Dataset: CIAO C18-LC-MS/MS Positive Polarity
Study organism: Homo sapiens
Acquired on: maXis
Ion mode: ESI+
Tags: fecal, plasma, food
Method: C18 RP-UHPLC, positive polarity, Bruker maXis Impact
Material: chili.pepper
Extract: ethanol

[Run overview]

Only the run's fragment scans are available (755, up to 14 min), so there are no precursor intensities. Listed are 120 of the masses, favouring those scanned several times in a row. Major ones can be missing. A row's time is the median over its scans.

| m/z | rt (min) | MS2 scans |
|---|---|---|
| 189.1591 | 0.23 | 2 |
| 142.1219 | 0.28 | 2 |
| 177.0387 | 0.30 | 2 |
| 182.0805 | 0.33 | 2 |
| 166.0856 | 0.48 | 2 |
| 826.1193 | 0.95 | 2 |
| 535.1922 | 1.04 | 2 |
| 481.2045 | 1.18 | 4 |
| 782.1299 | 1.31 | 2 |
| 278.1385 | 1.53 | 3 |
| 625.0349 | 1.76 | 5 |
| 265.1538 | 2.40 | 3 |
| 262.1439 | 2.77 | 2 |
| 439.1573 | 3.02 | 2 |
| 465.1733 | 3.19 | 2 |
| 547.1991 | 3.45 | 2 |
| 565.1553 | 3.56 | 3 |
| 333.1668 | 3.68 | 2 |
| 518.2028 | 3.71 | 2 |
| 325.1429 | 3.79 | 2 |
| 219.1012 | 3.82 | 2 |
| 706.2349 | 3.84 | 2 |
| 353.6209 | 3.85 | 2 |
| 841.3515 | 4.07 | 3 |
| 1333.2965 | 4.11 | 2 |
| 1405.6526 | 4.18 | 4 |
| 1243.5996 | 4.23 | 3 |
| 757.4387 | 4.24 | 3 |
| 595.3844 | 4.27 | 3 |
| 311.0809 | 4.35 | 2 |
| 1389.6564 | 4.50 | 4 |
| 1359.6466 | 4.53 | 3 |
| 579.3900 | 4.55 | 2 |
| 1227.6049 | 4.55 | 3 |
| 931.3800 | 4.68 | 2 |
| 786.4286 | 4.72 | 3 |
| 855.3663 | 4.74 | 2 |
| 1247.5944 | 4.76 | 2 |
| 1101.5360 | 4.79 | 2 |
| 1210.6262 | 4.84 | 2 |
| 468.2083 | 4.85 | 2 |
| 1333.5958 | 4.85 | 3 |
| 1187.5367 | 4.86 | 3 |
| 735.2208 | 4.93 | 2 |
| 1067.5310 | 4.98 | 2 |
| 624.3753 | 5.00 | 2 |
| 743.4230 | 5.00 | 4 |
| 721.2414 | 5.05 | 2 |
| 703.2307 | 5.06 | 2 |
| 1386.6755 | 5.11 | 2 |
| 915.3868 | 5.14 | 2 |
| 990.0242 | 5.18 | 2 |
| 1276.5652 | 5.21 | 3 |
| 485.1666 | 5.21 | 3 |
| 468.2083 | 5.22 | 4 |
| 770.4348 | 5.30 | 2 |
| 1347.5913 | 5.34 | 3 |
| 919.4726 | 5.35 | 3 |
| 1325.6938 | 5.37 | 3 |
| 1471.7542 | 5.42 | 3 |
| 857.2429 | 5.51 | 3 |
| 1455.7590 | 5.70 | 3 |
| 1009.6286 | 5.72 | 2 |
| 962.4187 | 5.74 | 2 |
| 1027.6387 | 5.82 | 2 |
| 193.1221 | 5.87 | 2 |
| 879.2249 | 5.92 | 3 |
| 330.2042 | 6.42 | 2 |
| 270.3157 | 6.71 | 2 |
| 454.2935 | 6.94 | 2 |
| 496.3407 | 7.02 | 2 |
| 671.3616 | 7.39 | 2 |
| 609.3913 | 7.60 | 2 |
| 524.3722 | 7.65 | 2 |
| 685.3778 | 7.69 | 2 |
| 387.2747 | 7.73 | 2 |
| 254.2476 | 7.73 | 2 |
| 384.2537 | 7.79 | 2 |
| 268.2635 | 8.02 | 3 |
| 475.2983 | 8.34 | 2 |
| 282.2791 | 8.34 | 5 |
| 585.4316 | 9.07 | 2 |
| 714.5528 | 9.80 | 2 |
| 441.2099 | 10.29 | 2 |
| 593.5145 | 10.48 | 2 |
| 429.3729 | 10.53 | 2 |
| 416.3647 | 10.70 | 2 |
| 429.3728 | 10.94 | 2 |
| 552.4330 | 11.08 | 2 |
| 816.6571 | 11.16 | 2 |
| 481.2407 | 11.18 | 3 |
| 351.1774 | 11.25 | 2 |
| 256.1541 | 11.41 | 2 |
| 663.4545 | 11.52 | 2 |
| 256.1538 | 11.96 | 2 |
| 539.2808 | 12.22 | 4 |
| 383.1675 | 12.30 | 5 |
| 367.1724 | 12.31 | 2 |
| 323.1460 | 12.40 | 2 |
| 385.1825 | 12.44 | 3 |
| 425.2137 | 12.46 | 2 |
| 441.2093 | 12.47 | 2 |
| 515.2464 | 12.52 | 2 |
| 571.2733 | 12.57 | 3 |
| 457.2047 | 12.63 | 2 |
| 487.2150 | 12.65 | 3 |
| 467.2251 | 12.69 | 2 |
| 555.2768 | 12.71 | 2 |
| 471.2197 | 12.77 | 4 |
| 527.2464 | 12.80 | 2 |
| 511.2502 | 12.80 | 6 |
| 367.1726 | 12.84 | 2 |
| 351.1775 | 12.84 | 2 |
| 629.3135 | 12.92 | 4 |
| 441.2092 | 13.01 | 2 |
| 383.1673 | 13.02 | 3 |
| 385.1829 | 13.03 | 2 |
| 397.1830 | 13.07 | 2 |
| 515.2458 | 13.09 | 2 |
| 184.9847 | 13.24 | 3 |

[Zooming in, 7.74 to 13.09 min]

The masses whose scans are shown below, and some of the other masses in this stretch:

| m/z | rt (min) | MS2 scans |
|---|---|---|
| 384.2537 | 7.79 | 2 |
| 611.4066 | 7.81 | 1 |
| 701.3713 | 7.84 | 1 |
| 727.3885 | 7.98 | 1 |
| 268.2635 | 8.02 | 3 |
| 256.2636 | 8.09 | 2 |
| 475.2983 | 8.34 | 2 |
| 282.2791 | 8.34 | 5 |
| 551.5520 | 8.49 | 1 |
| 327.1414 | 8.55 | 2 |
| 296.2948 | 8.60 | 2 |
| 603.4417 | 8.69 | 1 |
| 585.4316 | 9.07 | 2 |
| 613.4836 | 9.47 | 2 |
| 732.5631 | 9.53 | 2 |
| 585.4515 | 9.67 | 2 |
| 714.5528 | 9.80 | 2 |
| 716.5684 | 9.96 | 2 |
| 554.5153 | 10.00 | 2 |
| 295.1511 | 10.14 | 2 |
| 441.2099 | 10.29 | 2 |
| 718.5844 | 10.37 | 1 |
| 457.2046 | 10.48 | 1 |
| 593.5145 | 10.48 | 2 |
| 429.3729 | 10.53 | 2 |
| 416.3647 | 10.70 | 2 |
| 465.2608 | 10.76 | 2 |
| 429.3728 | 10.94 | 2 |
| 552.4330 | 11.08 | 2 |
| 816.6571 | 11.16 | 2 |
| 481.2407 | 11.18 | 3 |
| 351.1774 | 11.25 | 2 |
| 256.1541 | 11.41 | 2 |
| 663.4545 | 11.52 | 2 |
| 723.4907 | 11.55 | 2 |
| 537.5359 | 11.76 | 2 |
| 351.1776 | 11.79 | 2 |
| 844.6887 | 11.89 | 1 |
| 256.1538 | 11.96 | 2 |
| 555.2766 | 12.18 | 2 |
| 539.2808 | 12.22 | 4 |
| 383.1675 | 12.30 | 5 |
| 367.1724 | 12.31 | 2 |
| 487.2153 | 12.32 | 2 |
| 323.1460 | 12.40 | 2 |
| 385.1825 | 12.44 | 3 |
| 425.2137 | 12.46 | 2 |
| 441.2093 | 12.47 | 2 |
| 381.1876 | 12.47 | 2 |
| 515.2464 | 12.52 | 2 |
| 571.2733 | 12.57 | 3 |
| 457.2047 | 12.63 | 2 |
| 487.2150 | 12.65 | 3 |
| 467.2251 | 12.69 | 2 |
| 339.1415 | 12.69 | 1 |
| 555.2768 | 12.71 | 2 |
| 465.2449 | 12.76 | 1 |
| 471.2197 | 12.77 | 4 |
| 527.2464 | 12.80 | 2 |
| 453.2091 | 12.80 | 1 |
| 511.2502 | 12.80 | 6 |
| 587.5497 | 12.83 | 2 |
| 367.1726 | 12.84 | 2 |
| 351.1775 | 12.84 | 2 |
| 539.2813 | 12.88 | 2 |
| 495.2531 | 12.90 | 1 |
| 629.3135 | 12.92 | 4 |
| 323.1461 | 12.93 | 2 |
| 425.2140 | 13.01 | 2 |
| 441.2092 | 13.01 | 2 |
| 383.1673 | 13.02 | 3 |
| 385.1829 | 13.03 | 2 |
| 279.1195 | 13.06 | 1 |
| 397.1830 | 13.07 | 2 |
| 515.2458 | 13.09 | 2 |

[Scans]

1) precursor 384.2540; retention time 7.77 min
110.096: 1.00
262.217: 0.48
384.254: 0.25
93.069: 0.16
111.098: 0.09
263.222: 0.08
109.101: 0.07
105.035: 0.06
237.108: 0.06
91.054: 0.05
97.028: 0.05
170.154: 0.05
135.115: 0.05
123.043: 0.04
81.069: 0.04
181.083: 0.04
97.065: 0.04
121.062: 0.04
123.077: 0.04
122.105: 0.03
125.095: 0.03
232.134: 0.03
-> Ion C24H34NO3+, likely [M+H]+ of C24H33NO3; structure open. (p = 0.70).
Peak formulas, by exact mass: 384.254 = C24H34NO3+ precursor; 262.217 = C17H28NO+; 170.154 = C10H20NO+; 135.115 = C10H15+; 123.043 = C7H7O2+; 110.096 = C7H12N+; 109.101 = C8H13+; 97.028 = C5H5O2+; 93.069 = C7H9+; 91.054 = C7H7+; 81.069 = C6H9+
Ranked candidates for C24H33NO3 [M+H]+: 18% C=CCCCCCCCC(=O)N1C2CCC1CC(OC(=O)c1ccccc1)C2 (in silico); 82% none of these

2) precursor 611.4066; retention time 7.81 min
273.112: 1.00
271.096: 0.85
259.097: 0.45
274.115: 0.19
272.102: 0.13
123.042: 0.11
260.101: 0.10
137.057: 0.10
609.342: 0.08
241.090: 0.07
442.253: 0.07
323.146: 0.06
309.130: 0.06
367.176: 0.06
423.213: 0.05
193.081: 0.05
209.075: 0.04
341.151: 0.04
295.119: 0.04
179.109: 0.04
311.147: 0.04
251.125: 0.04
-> [M+H]+ of C36H54N2O6; best candidate, uncertain: 6'',7''-dihydro-5',5'''-dicapsaicin, COc1cc(CNC(=O)CCCCC=CC(C)C)cc(-c2cc(CNC(=O)CCCCCCC(C)C)cc(OC)c2O)c1O. (p = 0.69). Class: Benzene and substituted derivatives.
Peak formulas, by exact mass: 442.253 = C26H36NO5+; 423.213 = C26H31O5+; 341.151 = C19H21N2O4+; 323.146 = C17H23O6+; 311.147 = C16H23O6+; 309.130 = C16H21O6+; 273.112 = C16H17O4+; 271.096 = C16H15O4+; 259.097 = C15H15O4+; 209.075 = C6H13N2O6+; 193.081 = C6H13N2O5+
Ranked candidates for C36H54N2O6 [M+H]+: 69% 6'',7''-dihydro-5',5'''-dicapsaicin, COc1cc(CNC(=O)CCCCC=CC(C)C)cc(-c2cc(CNC(=O)CCCCCCC(C)C)cc(OC)c2O)c1O; 31% none of these

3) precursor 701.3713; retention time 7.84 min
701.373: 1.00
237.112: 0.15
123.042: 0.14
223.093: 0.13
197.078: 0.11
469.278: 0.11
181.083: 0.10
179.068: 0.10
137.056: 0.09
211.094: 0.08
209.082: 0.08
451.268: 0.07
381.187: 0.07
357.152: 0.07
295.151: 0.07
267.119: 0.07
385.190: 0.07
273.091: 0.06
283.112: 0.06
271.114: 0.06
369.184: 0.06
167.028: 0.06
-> Ranked ion formulas (unconfirmed): C33H58NaO14+, score 0.12. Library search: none.

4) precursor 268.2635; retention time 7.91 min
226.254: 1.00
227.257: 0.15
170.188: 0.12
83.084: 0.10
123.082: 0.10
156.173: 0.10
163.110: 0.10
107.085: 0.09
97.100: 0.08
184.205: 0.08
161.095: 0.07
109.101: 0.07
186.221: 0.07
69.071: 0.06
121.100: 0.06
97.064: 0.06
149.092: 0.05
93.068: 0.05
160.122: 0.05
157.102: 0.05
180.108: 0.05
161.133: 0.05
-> The ion is C17H34NO+. (p = 0.98).
Peak formulas, by exact mass: 226.254 = C15H32N+; 186.221 = C12H28N+; 184.205 = C12H26N+; 156.173 = C10H22N+; 121.100 = C9H13+; 109.101 = C8H13+; 107.085 = C8H11+; 97.100 = C7H13+; 97.064 = C6H9O+; 93.068 = C7H9+; 83.084 = C6H11+; 69.071 = C5H9+
Ranked candidates for C17H33NO [M+H]+: 10% CCCCC=CCCCCCCCCCNC(C)=O (in silico); 90% none of these

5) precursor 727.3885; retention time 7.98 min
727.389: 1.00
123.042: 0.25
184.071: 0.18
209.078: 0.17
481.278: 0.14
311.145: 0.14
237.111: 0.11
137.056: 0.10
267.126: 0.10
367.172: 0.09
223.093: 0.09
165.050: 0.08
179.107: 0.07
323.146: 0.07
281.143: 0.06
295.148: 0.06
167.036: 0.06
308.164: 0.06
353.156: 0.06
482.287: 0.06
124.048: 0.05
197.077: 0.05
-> No confident formula. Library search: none.

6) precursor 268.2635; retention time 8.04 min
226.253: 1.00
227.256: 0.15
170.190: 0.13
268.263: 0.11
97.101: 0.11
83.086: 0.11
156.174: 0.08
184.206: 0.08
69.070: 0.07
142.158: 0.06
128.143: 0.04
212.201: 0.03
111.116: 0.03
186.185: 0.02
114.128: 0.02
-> The ion is C17H34NO+. (p = 0.98).
Peak formulas, by exact mass: 268.263 = C17H34NO+ precursor; 226.253 = C15H32N+; 184.206 = C12H26N+; 170.190 = C11H24N+; 156.174 = C10H22N+; 142.158 = C9H20N+; 97.101 = C7H13+; 83.086 = C6H11+; 69.070 = C5H9+

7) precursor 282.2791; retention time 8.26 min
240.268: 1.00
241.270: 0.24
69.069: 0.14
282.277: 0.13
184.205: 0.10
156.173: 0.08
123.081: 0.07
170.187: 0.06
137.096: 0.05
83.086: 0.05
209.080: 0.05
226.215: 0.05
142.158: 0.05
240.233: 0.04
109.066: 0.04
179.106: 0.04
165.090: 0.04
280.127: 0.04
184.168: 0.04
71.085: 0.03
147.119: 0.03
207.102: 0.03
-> The ion is C18H36NO+. (p = 1.00).
Peak formulas, by exact mass: 282.277 = C18H36NO+ precursor; 240.268 = C16H34N+; 240.233 = C15H30NO+; 226.215 = C14H28NO+; 184.205 = C12H26N+; 156.173 = C10H22N+; 142.158 = C9H20N+; 137.096 = C9H13O+; 123.081 = C8H11O+; 83.086 = C6H11+; 69.069 = C5H9+
Ranked candidates for C18H35NO [M+H]+: 16% CCCCCCC=CCCCCCCCCNC(C)=O (in silico); 84% none of these

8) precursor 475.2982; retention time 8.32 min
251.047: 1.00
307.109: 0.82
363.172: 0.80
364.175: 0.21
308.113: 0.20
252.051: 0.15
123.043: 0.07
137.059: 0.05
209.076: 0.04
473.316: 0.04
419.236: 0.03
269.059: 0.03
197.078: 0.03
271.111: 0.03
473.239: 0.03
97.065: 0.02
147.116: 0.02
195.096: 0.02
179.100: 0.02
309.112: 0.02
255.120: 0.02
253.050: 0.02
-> Ion C28H44O4P+, likely [M+H]+ of C28H43O4P; structure open. (p = 0.88). Class: Organic phosphoric acids and derivatives.
Peak formulas, by exact mass: 363.172 = C20H28O4P+; 307.109 = C16H20O4P+

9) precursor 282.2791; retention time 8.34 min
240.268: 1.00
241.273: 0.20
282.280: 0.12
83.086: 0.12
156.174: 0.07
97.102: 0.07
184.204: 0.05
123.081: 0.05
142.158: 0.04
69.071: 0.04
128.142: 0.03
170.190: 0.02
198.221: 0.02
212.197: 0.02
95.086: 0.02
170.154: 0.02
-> The ion is C18H36NO+. (p = 1.00).
Peak formulas, by exact mass: 282.280 = C18H36NO+ precursor; 240.268 = C16H34N+; 184.204 = C12H26N+; 156.174 = C10H22N+; 142.158 = C9H20N+; 123.081 = C8H11O+; 83.086 = C6H11+
Ranked candidates for C18H35NO [M+H]+: 16% CCCCCCC=CCCCCCCCCNC(C)=O (in silico); 84% none of these

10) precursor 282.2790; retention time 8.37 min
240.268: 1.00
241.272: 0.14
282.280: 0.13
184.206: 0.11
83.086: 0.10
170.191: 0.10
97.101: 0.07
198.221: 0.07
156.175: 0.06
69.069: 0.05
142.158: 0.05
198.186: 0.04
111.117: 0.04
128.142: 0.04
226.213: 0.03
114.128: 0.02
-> The ion is C18H36NO+. (p = 1.00).
Peak formulas, by exact mass: 282.280 = C18H36NO+ precursor; 240.268 = C16H34N+; 198.221 = C13H28N+; 184.206 = C12H26N+; 170.191 = C11H24N+; 156.175 = C10H22N+; 142.158 = C9H20N+; 97.101 = C7H13+; 83.086 = C6H11+; 69.069 = C5H9+
Ranked candidates for C18H35NO [M+H]+: 16% CCCCCCC=CCCCCCCCCNC(C)=O (in silico); 84% none of these

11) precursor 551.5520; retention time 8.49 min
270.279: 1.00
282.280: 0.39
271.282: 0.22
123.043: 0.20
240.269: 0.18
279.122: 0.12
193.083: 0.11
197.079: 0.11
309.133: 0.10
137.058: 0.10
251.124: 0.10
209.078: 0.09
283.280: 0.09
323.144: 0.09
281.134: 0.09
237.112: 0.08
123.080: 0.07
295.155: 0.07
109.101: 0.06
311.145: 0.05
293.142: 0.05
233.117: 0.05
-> Ranked ion formulas (unconfirmed): C35H71N2O2+, score 0.16. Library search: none.

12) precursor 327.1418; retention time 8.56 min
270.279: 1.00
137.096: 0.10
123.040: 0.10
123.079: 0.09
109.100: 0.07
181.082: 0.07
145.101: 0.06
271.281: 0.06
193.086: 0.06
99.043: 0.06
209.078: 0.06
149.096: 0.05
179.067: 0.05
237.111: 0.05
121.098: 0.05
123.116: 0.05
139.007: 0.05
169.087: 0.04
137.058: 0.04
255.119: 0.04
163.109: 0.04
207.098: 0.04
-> Best ion formula, uncertain: C14H24NaO7+. The call may need more than this one scan. Much of the strong signal is not assigned to this ion.

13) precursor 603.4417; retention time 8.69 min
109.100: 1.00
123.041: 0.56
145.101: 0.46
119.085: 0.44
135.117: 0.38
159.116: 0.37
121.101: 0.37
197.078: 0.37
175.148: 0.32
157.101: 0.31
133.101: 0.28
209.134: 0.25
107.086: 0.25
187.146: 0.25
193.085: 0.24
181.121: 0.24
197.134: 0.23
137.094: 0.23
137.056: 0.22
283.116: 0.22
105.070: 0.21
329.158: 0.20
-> Best ion formula, uncertain: C40H59O4+. (p = 0.89). Class: Prenol lipids.
Peak formulas, by exact mass: 193.085 = C11H13O3+; 187.146 = C14H19+; 181.121 = C11H17O2+; 175.148 = C13H19+; 159.116 = C12H15+; 157.101 = C12H13+; 145.101 = C11H13+; 137.094 = C9H13O+; 135.117 = C10H15+; 133.101 = C10H13+; 121.101 = C9H13+; 119.085 = C9H11+; 109.100 = C8H13+; 107.086 = C8H11+; 105.070 = C8H9+

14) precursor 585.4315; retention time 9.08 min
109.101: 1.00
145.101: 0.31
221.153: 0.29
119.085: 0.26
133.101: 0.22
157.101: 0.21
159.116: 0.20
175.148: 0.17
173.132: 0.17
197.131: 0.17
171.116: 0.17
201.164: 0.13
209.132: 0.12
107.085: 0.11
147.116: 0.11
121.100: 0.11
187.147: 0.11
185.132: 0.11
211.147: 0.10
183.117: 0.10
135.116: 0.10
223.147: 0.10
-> Ion C40H57O3+, likely [M+H]+ of C40H56O3; structure open. (p = 0.82). Class: Prenol lipids.
Peak formulas, by exact mass: 223.147 = C17H19+; 221.153 = C14H21O2+; 211.147 = C16H19+; 209.132 = C16H17+; 201.164 = C15H21+; 197.131 = C15H17+; 187.147 = C14H19+; 185.132 = C14H17+; 183.117 = C14H15+; 175.148 = C13H19+; 173.132 = C13H17+; 171.116 = C13H15+; 159.116 = C12H15+; 157.101 = C12H13+; 147.116 = C11H15+; 145.101 = C11H13+; 135.116 = C10H15+; 133.101 = C10H13+; 121.100 = C9H13+; 119.085 = C9H11+; 109.101 = C8H13+; 107.085 = C8H11+
Ranked candidates for C40H56O3 [M+H]+: 24% Antheraxanthin, CC(C=CC=C(C)C=CC1=C(C)CC(O)CC1(C)C)=CC=CC=C(C)C=CC=C(C)C=CC12OC1(C)CC(O)CC2(C)C; 21% capsanthin, CC(C=CC=C(C)C=CC(=O)C1(C)CC(O)CC1(C)C)=CC=CC=C(C)C=CC=C(C)C=CC1=C(C)CC(O)CC1(C)C; 4% CC(=O)CCCC(C)(C)C(=O)C=CC(C)=CC=CC(C)=CC=CC=C(C)C=CC=C(C)C=CC12OC1(C)CCCC2(C)C; 51% none of these

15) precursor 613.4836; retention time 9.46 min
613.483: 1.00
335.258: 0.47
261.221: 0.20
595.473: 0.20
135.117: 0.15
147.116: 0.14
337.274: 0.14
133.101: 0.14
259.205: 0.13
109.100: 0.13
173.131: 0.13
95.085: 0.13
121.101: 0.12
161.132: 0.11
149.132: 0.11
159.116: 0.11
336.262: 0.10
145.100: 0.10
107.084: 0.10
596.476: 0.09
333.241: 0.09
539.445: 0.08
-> Ion C39H65O5+, likely [M+H]+ of C39H64O5; structure open. (p = 0.95). Class: Glycerolipids.
Peak formulas, by exact mass: 613.483 = C39H65O5+ precursor; 595.473 = C39H63O4+; 539.445 = C36H59O3+; 337.274 = C21H37O3+; 335.258 = C21H35O3+; 333.241 = C21H33O3+; 261.221 = C18H29O+; 259.205 = C18H27O+; 173.131 = C13H17+; 161.132 = C12H17+; 159.116 = C12H15+; 149.132 = C11H17+; 147.116 = C11H15+; 145.100 = C11H13+; 135.117 = C10H15+; 133.101 = C10H13+; 121.101 = C9H13+; 109.100 = C8H13+; 107.084 = C8H11+; 95.085 = C7H11+

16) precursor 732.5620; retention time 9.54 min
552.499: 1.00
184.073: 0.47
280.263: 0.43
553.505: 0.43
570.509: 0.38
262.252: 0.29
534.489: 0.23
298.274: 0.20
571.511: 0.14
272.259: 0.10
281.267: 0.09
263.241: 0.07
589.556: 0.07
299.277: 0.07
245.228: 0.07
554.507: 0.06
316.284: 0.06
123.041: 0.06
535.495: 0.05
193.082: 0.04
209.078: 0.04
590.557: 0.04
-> Mass differences fit C6H10O5 to 570.509, C6H12O6 to 552.499. No confident formula. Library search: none.

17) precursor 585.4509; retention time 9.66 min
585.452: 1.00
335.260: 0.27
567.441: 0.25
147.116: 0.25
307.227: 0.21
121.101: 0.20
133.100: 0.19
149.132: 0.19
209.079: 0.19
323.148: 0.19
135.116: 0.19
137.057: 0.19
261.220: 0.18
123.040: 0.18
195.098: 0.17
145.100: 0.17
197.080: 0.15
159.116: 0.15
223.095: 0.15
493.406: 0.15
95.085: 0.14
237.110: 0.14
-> Best ion formula, uncertain: C37H61O5+.
Peak formulas, by exact mass: 585.452 = C37H61O5+ precursor; 567.441 = C37H59O4+; 493.406 = C34H53O2+; 335.260 = C21H35O3+; 307.227 = C19H31O3+; 261.220 = C18H29O+; 237.110 = C13H17O4+; 223.095 = C12H15O4+; 209.079 = C11H13O4+; 197.080 = C10H13O4+; 159.116 = C12H15+; 149.132 = C11H17+; 147.116 = C11H15+; 145.100 = C11H13+; 135.116 = C10H15+; 133.100 = C10H13+; 121.101 = C9H13+; 95.085 = C7H11+

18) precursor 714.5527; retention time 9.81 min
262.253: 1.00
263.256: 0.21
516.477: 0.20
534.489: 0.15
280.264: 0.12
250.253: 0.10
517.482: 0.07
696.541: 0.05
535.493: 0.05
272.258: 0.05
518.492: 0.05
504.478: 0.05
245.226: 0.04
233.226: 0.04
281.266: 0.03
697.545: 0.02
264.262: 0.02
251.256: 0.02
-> Tentatively the lipid HexCer 34:2;O3 (C40H75NO9, [M+H]+). (p = 0.53).
Peak formulas, by exact mass: 696.541 = C40H74NO8+; 534.489 = C34H64NO3+; 518.492 = C34H64NO2+; 516.477 = C34H62NO2+; 504.478 = C33H62NO2+; 280.264 = C18H34NO+; 272.258 = C16H34NO2+; 262.253 = C18H32N+; 250.253 = C17H32N+; 245.226 = C18H29+

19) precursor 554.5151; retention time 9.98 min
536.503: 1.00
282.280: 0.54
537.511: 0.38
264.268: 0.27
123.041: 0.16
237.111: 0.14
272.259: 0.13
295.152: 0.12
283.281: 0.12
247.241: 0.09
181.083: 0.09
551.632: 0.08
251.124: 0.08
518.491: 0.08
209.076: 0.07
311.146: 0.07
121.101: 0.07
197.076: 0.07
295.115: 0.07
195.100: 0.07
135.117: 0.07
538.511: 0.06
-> The ion is C34H68NO4+. (p = 1.00). Class: Sphingolipids.
Peak formulas, by exact mass: 536.503 = C34H66NO3+; 518.491 = C34H64NO2+; 282.280 = C18H36NO+; 272.259 = C16H34NO2+; 264.268 = C18H34N+; 247.241 = C18H31+; 195.100 = C11H15O3+; 135.117 = C10H15+; 121.101 = C9H13+

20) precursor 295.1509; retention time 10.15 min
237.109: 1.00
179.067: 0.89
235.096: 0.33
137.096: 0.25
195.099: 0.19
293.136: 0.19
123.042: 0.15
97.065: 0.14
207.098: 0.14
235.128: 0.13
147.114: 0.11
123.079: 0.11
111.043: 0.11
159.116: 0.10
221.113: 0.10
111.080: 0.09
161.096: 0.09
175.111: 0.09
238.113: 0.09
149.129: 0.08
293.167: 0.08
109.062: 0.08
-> Best ion formula, uncertain: C12H19N6O3+. The call may need more than this one scan. (p = 0.68).
Peak formulas, by exact mass: 237.109 = C9H13N6O2+; 235.128 = C10H15N6O+; 221.113 = C9H13N6O+; 207.098 = C8H11N6O+; 195.099 = C7H11N6O+; 179.067 = C6H7N6O+; 111.080 = C7H11O+; 109.062 = C2H9N2O3+; 97.065 = C6H9O+
Ranked candidates for C12H18N6O3 [M+H]+: 52% Puromycin aminonucleoside, CN(C)c1ncnc2c1ncn2C1OC(CO)C(N)C1O; 3% CN(C)c1ncnc2c1ncn2C1OC(CO)C(O)C1N; 45% none of these

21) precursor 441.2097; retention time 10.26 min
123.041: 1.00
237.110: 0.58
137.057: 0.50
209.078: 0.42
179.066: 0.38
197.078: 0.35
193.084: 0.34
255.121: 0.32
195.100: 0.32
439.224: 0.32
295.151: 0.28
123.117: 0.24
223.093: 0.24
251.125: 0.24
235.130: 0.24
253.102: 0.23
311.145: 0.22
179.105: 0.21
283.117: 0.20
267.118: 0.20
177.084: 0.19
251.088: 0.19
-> Ion C20H34NaO9+, likely [M+Na]+ of C20H34O9; structure open. A better scan would help confirm this. (p = 0.80).
Peak formulas, by exact mass: 311.145 = C14H24NaO6+; 295.151 = C14H24NaO5+; 267.118 = C12H20NaO5+; 253.102 = C11H18NaO5+; 251.088 = C11H16NaO5+; 223.093 = C10H16NaO4+; 209.078 = C9H14NaO4+; 197.078 = C8H14NaO4+; 179.105 = C11H15O2+; 179.066 = C8H12NaO3+; 137.057 = C6H10NaO2+; 123.117 = C9H15+; 123.041 = C5H8NaO2+

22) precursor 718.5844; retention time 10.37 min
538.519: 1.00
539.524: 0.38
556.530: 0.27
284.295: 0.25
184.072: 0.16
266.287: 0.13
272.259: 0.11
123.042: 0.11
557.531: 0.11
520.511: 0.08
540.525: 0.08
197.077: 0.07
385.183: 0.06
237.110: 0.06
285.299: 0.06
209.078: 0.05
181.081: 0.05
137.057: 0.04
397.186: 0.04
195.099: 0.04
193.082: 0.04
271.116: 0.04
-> Probably HexCer 34:0;O3, C40H79NO9, as [M+H]+. (p = 0.76).
Peak formulas, by exact mass: 556.530 = C34H70NO4+; 538.519 = C34H68NO3+; 520.511 = C34H66NO2+; 284.295 = C18H38NO+; 272.259 = C16H34NO2+; 237.110 = C13H17O4+

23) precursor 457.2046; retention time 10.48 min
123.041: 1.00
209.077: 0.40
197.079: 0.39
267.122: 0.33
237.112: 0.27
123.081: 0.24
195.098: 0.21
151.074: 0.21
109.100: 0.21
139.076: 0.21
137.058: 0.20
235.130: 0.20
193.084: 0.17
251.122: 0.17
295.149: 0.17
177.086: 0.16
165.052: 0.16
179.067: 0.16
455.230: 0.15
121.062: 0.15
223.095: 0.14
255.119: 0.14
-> Ion C20H34NaO10+, likely [M+Na]+ of C20H34O10; structure open. A better scan would help confirm this. (p = 0.79).
Peak formulas, by exact mass: 295.149 = C14H24NaO5+; 267.122 = C14H19O5+; 255.119 = C11H20NaO5+; 251.122 = C12H20NaO4+; 237.112 = C13H17O4+; 209.077 = C9H14NaO4+; 195.098 = C9H16NaO3+; 179.067 = C8H12NaO3+; 165.052 = C7H10NaO3+; 151.074 = C9H11O2+; 139.076 = C8H11O2+; 123.081 = C8H11O+; 123.041 = C5H8NaO2+; 121.062 = C6H10NaO+; 109.100 = C8H13+

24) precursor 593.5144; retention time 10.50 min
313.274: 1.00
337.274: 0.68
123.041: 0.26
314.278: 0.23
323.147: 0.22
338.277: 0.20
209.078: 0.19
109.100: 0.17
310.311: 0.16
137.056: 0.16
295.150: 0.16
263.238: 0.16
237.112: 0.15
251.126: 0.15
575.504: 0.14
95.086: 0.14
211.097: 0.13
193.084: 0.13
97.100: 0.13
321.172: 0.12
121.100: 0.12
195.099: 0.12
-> Ion C37H69O5+, likely [M+H]+ of C37H68O5; structure open. (p = 0.96). Class: Glycerolipids.
Peak formulas, by exact mass: 575.504 = C37H67O4+; 337.274 = C21H37O3+; 313.274 = C19H37O3+; 263.238 = C18H31O+; 251.126 = C14H19O4+; 237.112 = C13H17O4+; 211.097 = C11H15O4+; 195.099 = C11H15O3+; 193.084 = C11H13O3+; 121.100 = C9H13+; 109.100 = C8H13+; 97.100 = C7H13+; 95.086 = C7H11+

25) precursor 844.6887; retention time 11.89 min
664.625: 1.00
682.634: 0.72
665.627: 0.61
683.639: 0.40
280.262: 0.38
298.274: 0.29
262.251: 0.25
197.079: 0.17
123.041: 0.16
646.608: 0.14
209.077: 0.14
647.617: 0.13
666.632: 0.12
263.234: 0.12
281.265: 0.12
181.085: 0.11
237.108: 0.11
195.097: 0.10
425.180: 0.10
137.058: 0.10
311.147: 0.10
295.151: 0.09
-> Ion C48H94NO10+, likely [M+H]+ of C48H93NO10; structure open. (p = 0.83). Class: Sphingolipids.
Peak formulas, by exact mass: 682.634 = C42H84NO5+; 664.625 = C42H82NO4+; 646.608 = C42H80NO3+; 311.147 = C16H23O6+; 298.274 = C18H36NO2+; 295.151 = C16H23O5+; 280.262 = C18H34NO+; 263.234 = C18H31O+; 262.251 = C18H32N+; 197.079 = C10H13O4+; 181.085 = C10H13O3+; 137.058 = C8H9O2+

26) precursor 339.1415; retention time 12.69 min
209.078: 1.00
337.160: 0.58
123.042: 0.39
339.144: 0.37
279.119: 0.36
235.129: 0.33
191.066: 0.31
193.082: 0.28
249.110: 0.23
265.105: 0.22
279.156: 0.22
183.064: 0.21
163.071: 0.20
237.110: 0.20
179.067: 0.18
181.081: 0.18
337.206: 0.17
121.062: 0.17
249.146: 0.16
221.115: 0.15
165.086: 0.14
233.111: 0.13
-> Best ion formula, uncertain: C15H24NaO7+. Another ion of the same compound would help confirm this. (p = 0.52).
Peak formulas, by exact mass: 339.144 = C15H24NaO7+ precursor; 279.119 = C13H20NaO5+; 235.129 = C12H20NaO3+; 209.078 = C9H14NaO4+; 193.082 = C9H14NaO3+; 191.066 = C9H12NaO3+; 181.081 = C8H14NaO3+; 179.067 = C8H12NaO3+; 163.071 = C8H12NaO2+; 123.042 = C5H8NaO2+; 121.062 = C6H10NaO+

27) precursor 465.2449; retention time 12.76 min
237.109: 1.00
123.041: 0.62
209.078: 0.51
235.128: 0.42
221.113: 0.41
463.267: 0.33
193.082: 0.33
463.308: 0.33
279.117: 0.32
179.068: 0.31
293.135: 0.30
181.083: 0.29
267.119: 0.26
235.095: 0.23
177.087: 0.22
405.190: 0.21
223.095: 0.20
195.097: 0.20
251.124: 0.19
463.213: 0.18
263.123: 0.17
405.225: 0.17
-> Mass differences fit C2H4O2 to 405.225. Ranked ion formulas (unconfirmed): C23H38NaO8+, score 0.11. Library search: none.

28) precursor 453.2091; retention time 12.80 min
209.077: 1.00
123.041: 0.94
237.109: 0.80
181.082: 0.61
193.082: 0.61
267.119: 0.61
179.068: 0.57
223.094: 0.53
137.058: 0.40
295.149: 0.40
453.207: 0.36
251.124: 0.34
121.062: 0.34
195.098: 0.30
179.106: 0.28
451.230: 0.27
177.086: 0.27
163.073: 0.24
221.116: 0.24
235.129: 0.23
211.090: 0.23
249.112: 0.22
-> Ion C21H34NaO9+, likely [M+Na]+ of C21H34O9; structure open. (p = 0.76).
Peak formulas, by exact mass: 453.207 = C21H34NaO9+ precursor; 295.149 = C14H24NaO5+; 251.124 = C12H20NaO4+; 249.112 = C14H17O4+; 235.129 = C12H20NaO3+; 209.077 = C9H14NaO4+; 195.098 = C9H16NaO3+; 193.082 = C9H14NaO3+; 181.082 = C8H14NaO3+; 179.106 = C11H15O2+; 137.058 = C6H10NaO2+; 123.041 = C5H8NaO2+; 121.062 = C6H10NaO+

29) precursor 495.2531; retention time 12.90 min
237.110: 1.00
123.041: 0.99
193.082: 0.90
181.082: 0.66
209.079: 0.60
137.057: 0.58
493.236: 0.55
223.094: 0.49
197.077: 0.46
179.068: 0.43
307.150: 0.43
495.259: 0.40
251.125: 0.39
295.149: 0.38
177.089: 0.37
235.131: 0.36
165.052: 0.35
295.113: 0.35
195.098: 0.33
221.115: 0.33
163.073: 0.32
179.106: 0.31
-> Ranked ion formulas (unconfirmed): C24H40NaO9+, score 0.09. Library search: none.

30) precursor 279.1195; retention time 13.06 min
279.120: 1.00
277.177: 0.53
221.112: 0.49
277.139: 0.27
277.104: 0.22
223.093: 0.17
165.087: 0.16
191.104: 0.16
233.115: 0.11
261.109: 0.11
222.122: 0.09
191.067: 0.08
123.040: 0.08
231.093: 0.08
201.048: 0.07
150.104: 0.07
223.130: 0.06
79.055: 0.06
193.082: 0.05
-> Mass differences fit H2O to 261.109, CH2O2 to 233.115. No confident formula. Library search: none.

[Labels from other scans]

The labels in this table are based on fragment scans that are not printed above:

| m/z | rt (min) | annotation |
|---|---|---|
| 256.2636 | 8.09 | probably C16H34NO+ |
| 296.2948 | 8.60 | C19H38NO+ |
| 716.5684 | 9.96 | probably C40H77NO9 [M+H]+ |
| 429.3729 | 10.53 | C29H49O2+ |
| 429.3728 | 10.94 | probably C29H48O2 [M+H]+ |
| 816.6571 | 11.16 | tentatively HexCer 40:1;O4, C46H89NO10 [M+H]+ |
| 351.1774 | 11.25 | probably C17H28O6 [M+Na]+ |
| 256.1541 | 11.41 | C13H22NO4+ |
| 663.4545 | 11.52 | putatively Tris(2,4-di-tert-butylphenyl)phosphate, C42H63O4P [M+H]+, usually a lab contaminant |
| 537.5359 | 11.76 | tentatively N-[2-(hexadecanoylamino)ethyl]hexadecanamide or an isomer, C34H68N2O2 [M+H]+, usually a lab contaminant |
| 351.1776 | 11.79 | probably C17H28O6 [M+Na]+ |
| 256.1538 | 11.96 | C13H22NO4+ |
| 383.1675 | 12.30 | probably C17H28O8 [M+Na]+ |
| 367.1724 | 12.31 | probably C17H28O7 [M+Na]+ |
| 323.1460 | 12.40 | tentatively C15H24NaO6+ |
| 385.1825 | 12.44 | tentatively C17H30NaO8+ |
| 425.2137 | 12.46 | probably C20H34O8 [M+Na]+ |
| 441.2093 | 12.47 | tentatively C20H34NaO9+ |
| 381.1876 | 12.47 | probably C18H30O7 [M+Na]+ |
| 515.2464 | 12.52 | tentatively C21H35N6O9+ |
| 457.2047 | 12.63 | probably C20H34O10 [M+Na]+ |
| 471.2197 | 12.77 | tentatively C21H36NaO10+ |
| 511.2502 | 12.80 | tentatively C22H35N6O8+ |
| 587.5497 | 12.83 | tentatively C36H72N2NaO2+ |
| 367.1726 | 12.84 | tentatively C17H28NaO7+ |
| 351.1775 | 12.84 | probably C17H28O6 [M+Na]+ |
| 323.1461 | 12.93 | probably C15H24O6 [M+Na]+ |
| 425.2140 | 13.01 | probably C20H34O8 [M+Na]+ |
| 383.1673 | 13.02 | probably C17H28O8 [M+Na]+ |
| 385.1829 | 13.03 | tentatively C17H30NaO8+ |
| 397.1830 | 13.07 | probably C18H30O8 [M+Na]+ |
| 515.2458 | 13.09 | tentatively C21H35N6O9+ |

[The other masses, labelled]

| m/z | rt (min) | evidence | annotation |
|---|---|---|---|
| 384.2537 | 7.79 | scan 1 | probably C24H33NO3 [M+H]+ |
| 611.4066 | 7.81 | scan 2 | tentatively 6'',7''-dihydro-5',5'''-dicapsaicin, C36H54N2O6 [M+H]+ |
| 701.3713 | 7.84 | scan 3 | unlabelled |
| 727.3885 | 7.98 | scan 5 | unlabelled |
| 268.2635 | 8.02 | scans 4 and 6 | C17H34NO+ |
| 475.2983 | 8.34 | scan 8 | probably C28H43O4P [M+H]+ |
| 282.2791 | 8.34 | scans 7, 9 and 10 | C18H36NO+ |
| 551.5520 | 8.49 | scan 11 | unlabelled |
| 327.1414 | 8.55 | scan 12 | tentatively C14H24NaO7+ (the spectrum may be mixed) |
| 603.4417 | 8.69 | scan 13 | tentatively C40H59O4+ |
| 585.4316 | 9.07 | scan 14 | probably C40H56O3 [M+H]+ |
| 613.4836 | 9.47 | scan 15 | probably C39H64O5 [M+H]+ |
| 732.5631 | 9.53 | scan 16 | unlabelled |
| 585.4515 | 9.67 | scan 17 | tentatively C37H61O5+ |
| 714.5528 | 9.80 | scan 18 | tentatively HexCer 34:2;O3, C40H75NO9 [M+H]+ |
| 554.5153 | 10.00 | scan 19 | C34H68NO4+ |
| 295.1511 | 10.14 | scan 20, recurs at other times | tentatively C12H19N6O3+ (perhaps background, or a peak's tail) |
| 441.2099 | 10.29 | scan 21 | probably C20H34O9 [M+Na]+ |
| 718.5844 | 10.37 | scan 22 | likely HexCer 34:0;O3, C40H79NO9 [M+H]+ |
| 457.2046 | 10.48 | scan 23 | probably C20H34O10 [M+Na]+ |
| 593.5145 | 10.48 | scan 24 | probably C37H68O5 [M+H]+ |
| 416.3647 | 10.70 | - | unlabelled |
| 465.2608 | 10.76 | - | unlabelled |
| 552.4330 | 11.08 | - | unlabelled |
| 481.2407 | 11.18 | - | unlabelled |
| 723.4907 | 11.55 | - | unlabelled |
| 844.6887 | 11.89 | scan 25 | probably C48H93NO10 [M+H]+ |
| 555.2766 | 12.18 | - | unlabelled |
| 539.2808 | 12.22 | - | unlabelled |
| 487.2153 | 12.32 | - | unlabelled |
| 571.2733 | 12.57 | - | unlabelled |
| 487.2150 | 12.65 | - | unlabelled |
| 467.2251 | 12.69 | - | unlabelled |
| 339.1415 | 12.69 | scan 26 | tentatively C15H24NaO7+ |
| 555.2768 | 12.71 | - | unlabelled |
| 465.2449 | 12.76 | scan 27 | unlabelled |
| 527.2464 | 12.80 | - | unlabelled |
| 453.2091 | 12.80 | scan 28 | probably C21H34O9 [M+Na]+ |
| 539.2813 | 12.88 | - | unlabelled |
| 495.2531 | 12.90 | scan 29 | unlabelled |
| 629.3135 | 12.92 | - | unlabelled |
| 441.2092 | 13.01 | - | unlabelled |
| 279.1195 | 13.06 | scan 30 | unlabelled |